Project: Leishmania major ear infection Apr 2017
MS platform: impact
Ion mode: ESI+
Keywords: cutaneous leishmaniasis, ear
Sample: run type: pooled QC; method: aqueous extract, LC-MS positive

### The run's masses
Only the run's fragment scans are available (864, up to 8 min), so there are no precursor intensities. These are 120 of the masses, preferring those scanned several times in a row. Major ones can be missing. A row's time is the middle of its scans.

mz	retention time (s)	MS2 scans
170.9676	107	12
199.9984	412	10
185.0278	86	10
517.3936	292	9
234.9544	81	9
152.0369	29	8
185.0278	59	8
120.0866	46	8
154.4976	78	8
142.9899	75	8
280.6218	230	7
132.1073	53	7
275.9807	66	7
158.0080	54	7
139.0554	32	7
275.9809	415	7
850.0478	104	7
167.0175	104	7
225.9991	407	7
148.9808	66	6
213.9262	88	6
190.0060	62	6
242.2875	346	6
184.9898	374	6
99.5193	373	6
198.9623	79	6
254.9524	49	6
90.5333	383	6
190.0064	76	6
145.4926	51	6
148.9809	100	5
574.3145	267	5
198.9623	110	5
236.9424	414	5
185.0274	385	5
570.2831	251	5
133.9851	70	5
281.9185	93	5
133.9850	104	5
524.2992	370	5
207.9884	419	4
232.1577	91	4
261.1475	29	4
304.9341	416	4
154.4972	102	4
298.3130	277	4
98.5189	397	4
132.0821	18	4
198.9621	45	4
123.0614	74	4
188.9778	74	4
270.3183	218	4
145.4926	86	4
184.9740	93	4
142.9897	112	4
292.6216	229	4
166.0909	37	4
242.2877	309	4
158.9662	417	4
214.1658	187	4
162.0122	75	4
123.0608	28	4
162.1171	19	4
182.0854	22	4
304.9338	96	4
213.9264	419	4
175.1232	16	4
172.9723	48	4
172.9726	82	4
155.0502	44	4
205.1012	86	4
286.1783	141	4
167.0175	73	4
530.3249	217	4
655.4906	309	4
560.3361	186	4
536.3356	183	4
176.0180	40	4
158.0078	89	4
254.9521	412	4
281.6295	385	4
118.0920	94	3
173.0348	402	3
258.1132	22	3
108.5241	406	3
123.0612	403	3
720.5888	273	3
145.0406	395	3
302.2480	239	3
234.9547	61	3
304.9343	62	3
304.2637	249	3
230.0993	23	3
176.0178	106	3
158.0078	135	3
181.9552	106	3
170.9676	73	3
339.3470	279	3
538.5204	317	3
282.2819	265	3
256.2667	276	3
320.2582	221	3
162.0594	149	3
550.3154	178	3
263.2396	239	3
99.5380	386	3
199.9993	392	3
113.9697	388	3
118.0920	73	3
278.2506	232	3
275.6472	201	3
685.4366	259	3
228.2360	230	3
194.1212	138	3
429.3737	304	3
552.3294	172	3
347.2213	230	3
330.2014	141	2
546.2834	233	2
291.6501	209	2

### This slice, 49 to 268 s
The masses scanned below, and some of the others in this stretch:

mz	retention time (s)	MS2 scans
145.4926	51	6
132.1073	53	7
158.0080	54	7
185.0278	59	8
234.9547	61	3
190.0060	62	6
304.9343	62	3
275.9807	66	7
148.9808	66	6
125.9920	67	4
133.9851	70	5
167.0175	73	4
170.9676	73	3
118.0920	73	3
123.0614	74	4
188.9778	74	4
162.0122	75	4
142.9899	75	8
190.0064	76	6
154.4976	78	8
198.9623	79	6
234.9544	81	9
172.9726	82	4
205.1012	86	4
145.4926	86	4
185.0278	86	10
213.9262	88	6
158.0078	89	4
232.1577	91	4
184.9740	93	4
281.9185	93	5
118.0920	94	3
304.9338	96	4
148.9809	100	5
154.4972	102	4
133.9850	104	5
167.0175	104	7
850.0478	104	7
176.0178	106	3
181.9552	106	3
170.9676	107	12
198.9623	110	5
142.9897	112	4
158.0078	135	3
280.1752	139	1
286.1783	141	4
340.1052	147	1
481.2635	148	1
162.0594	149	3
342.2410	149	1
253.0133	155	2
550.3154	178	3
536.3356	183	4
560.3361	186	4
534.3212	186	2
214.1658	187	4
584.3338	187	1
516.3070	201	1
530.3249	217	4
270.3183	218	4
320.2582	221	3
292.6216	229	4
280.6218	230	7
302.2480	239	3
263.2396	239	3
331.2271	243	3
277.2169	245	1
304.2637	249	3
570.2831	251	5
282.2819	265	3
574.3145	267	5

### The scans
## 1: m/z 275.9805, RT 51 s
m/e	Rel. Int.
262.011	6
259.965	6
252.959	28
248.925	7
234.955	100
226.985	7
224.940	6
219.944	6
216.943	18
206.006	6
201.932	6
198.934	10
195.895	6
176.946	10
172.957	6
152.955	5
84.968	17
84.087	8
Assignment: Likely inorganic or metal-containing ion. This scan alone may not settle the call. (p = 0.76)

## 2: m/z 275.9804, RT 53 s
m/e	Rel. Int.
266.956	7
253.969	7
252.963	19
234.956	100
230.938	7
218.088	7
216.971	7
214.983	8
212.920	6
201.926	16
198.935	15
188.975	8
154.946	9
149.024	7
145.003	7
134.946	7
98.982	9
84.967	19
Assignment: Likely inorganic or metal-containing ion. This scan alone may not settle the call. (p = 0.67)

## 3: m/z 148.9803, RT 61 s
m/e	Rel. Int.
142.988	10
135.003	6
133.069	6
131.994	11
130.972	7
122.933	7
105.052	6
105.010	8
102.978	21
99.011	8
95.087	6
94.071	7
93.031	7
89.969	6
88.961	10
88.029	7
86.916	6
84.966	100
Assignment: Likely inorganic or metal-containing ion. This scan alone may not settle the call. (p = 0.78)

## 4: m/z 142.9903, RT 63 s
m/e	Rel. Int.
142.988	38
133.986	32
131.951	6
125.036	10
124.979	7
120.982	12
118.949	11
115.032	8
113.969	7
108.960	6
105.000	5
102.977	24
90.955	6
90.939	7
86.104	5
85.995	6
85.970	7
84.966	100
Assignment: Likely inorganic or metal-containing ion. (p = 0.80)

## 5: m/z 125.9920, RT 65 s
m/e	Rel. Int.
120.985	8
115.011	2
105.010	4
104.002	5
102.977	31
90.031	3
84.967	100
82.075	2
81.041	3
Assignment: Likely inorganic or metal-containing ion. (p = 0.80)

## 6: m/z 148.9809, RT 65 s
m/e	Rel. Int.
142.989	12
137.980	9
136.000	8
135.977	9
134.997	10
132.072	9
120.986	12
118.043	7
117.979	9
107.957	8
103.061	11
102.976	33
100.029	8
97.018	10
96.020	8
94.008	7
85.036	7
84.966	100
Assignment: Likely inorganic or metal-containing ion. This scan alone may not settle the call. (p = 0.78)

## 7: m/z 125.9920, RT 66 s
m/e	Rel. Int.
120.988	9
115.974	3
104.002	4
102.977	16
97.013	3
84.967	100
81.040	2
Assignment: Likely inorganic or metal-containing ion. (p = 0.80)

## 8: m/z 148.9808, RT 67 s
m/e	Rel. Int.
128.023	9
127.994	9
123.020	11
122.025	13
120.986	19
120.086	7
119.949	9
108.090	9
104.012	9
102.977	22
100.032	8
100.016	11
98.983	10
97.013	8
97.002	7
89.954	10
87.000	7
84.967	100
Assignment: Likely inorganic or metal-containing ion. This scan alone may not settle the call. (p = 0.78)

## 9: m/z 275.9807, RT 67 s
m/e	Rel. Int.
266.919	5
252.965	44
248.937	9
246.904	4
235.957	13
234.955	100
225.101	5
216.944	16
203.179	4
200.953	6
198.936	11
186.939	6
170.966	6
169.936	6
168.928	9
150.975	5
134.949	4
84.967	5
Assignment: Likely inorganic or metal-containing ion. This scan alone may not settle the call. (p = 0.78)

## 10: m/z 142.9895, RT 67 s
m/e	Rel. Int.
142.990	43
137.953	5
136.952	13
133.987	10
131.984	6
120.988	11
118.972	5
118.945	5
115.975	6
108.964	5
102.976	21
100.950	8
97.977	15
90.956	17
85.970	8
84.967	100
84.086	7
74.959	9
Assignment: Likely inorganic or metal-containing ion. (p = 0.80)

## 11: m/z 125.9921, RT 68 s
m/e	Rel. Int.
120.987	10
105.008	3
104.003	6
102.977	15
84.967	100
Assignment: Likely inorganic or metal-containing ion. (p = 0.80)

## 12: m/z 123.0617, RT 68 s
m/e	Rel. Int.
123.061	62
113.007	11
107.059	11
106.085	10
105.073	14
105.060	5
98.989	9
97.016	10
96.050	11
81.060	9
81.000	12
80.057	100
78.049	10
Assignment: Neutral losses: HCN to 96.050, HNCO to 80.057.

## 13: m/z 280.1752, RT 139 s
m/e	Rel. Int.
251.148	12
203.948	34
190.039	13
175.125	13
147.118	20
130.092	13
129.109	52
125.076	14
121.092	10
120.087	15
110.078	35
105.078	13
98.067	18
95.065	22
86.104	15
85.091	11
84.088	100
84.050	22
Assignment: No annotation.

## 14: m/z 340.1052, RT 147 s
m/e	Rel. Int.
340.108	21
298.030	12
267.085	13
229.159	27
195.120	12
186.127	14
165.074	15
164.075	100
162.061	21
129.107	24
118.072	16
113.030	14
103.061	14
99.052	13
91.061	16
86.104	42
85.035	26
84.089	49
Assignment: Neutral losses: C6H8O6 to 164.075.

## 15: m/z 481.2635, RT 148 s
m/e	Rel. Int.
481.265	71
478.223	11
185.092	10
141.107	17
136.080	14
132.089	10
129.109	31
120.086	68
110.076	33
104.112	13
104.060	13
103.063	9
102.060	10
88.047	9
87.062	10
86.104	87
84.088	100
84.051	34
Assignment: Unknown.

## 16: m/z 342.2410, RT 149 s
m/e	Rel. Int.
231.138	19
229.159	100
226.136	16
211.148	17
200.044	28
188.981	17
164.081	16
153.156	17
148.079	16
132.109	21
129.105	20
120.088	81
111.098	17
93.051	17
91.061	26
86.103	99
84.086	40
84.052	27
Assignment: Tentative composition C17H32N3O4+. This spectrum alone may not be enough to confirm it. Much of the strong signal is not assigned to this ion.

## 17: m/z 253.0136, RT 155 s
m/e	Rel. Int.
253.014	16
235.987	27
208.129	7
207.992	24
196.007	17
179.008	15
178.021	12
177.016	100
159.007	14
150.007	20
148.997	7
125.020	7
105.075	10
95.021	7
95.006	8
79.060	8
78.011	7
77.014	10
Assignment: Neutral losses: NH3 to 235.987, CH3NO to 207.992. Ranked ion formulas (unconfirmed): C6H9N2O7S+, score 0.20.

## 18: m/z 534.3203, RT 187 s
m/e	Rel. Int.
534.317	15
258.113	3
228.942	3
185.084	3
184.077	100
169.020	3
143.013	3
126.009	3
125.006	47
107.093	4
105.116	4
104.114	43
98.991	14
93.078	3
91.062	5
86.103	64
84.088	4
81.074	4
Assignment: Tentative composition C26H49NO8P+. Another ion of the same compound would help confirm this. Much of the strong signal is not assigned to this ion.

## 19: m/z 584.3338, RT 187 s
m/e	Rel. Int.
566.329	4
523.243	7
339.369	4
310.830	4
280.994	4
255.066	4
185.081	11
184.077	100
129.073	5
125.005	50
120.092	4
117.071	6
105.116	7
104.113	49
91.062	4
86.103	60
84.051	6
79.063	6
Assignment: Probably PC 22:5, C30H50NO8P, as [M+H]+. Much of the strong signal is not assigned to this ion.

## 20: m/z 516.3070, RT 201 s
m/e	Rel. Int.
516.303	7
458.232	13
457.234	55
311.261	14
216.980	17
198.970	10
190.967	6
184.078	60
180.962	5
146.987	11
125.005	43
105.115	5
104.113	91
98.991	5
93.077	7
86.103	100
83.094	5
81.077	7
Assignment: Tentative composition C26H47NO7P+. Much of the strong signal is not assigned to this ion.

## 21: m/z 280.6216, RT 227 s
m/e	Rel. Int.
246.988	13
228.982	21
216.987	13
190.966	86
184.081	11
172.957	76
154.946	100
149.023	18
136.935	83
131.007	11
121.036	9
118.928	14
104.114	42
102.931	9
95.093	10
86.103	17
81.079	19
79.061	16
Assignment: Likely inorganic or metal-containing ion. (p = 0.80)

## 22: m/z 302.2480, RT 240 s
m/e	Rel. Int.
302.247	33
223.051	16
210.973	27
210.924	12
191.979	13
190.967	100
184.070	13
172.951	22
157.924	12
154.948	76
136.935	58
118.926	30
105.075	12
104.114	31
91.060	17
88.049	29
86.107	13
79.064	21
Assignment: Tentative composition C20H32NO+. This scan alone may not settle the call. Much of the strong signal is not assigned to this ion.

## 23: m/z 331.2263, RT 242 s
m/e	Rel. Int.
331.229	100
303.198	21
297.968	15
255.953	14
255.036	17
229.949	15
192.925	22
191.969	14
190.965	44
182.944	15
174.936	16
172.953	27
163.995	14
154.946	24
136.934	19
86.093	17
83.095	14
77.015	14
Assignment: Neutral losses: C2H4 to 303.198.

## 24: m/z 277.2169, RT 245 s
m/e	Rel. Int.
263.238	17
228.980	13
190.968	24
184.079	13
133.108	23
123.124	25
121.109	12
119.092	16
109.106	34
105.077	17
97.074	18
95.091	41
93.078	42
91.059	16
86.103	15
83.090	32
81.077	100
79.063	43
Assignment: Tentative composition C18H29O2+. This spectrum alone may not be enough to confirm it. Much of the strong signal is not assigned to this ion.

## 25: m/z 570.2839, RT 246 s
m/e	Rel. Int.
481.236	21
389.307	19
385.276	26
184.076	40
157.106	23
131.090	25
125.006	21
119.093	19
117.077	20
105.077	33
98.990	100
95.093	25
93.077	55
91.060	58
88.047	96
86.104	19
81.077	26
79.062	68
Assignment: Tentative composition C28H45NO9P+. This spectrum alone may not be enough to confirm it.

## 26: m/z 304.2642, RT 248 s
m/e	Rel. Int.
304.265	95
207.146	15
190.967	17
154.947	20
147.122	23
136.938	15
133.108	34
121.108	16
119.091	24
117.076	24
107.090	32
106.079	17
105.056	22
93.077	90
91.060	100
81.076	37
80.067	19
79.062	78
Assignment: Tentative composition C20H34NO+. This scan alone may not settle the call. Much of the strong signal is not assigned to this ion.

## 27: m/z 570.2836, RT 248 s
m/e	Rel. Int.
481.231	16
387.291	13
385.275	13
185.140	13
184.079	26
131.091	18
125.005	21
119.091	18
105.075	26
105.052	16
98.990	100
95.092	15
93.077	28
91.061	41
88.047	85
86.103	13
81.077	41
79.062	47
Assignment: Tentative composition C28H45NO9P+. This spectrum alone may not be enough to confirm it. Much of the strong signal is not assigned to this ion.

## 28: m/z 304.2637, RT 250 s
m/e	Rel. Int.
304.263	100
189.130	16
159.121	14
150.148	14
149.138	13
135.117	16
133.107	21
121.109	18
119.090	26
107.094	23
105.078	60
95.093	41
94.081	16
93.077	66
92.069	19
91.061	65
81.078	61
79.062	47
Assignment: Tentative composition C20H34NO+. This scan alone may not settle the call. Much of the strong signal is not assigned to this ion.

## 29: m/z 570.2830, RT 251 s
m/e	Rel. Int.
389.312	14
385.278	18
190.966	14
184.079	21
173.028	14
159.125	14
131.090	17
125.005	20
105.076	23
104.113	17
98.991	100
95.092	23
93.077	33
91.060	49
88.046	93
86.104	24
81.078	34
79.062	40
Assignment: Tentative composition C28H45NO9P+. This spectrum alone may not be enough to confirm it. Much of the strong signal is not assigned to this ion.

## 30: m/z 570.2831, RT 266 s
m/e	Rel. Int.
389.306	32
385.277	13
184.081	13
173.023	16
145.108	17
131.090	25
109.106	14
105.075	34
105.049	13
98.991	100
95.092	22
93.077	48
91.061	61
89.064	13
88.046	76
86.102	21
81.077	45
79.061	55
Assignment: Tentative composition C28H45NO9P+. This spectrum alone may not be enough to confirm it. Much of the strong signal is not assigned to this ion.

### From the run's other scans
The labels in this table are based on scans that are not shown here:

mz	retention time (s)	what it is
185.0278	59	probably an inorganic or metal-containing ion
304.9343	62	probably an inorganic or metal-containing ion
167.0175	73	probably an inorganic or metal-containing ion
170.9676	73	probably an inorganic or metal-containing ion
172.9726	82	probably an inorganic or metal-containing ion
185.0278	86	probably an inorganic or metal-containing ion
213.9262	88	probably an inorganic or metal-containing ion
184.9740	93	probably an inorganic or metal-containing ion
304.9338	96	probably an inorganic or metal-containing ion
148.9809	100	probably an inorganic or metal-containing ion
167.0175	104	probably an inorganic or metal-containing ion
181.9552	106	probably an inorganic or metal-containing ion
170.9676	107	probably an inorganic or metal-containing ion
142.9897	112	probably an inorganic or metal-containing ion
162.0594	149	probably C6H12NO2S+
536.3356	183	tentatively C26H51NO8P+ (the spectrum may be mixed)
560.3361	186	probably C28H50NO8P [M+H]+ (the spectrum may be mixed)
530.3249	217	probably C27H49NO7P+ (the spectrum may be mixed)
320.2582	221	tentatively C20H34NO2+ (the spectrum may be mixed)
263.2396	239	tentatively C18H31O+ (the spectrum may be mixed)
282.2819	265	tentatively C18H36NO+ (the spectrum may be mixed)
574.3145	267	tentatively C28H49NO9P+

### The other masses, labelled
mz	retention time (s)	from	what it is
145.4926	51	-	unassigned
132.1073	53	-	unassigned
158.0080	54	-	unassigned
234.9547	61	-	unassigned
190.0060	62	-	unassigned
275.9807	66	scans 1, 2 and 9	probably an inorganic or metal-containing ion
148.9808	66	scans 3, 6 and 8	probably an inorganic or metal-containing ion
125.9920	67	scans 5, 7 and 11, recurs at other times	probably an inorganic or metal-containing ion (perhaps background, or a peak's tail)
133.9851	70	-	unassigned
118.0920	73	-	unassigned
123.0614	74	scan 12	unassigned
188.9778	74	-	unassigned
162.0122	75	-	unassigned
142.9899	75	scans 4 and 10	probably an inorganic or metal-containing ion
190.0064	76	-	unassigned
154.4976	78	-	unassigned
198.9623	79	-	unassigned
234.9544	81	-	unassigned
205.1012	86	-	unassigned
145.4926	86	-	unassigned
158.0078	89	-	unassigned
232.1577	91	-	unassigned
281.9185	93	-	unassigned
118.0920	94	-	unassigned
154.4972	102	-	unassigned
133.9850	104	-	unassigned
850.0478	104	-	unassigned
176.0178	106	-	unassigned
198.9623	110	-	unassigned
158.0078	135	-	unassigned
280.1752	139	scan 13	unassigned
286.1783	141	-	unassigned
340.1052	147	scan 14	unassigned
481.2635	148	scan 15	unassigned
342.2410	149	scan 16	tentatively C17H32N3O4+ (the spectrum may be mixed)
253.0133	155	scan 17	unassigned
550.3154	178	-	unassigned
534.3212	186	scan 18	tentatively C26H49NO8P+ (the spectrum may be mixed)
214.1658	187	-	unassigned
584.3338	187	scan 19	likely PC 22:5, C30H50NO8P [M+H]+ (the spectrum may be mixed)
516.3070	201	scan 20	tentatively C26H47NO7P+ (the spectrum may be mixed)
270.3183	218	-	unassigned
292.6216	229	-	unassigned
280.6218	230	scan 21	probably an inorganic or metal-containing ion
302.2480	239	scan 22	tentatively C20H32NO+ (the spectrum may be mixed)
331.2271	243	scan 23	unassigned
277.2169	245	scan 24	tentatively C18H29O2+ (the spectrum may be mixed)
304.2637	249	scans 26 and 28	tentatively C20H34NO+ (the spectrum may be mixed)
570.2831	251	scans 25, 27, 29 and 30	tentatively C28H45NO9P+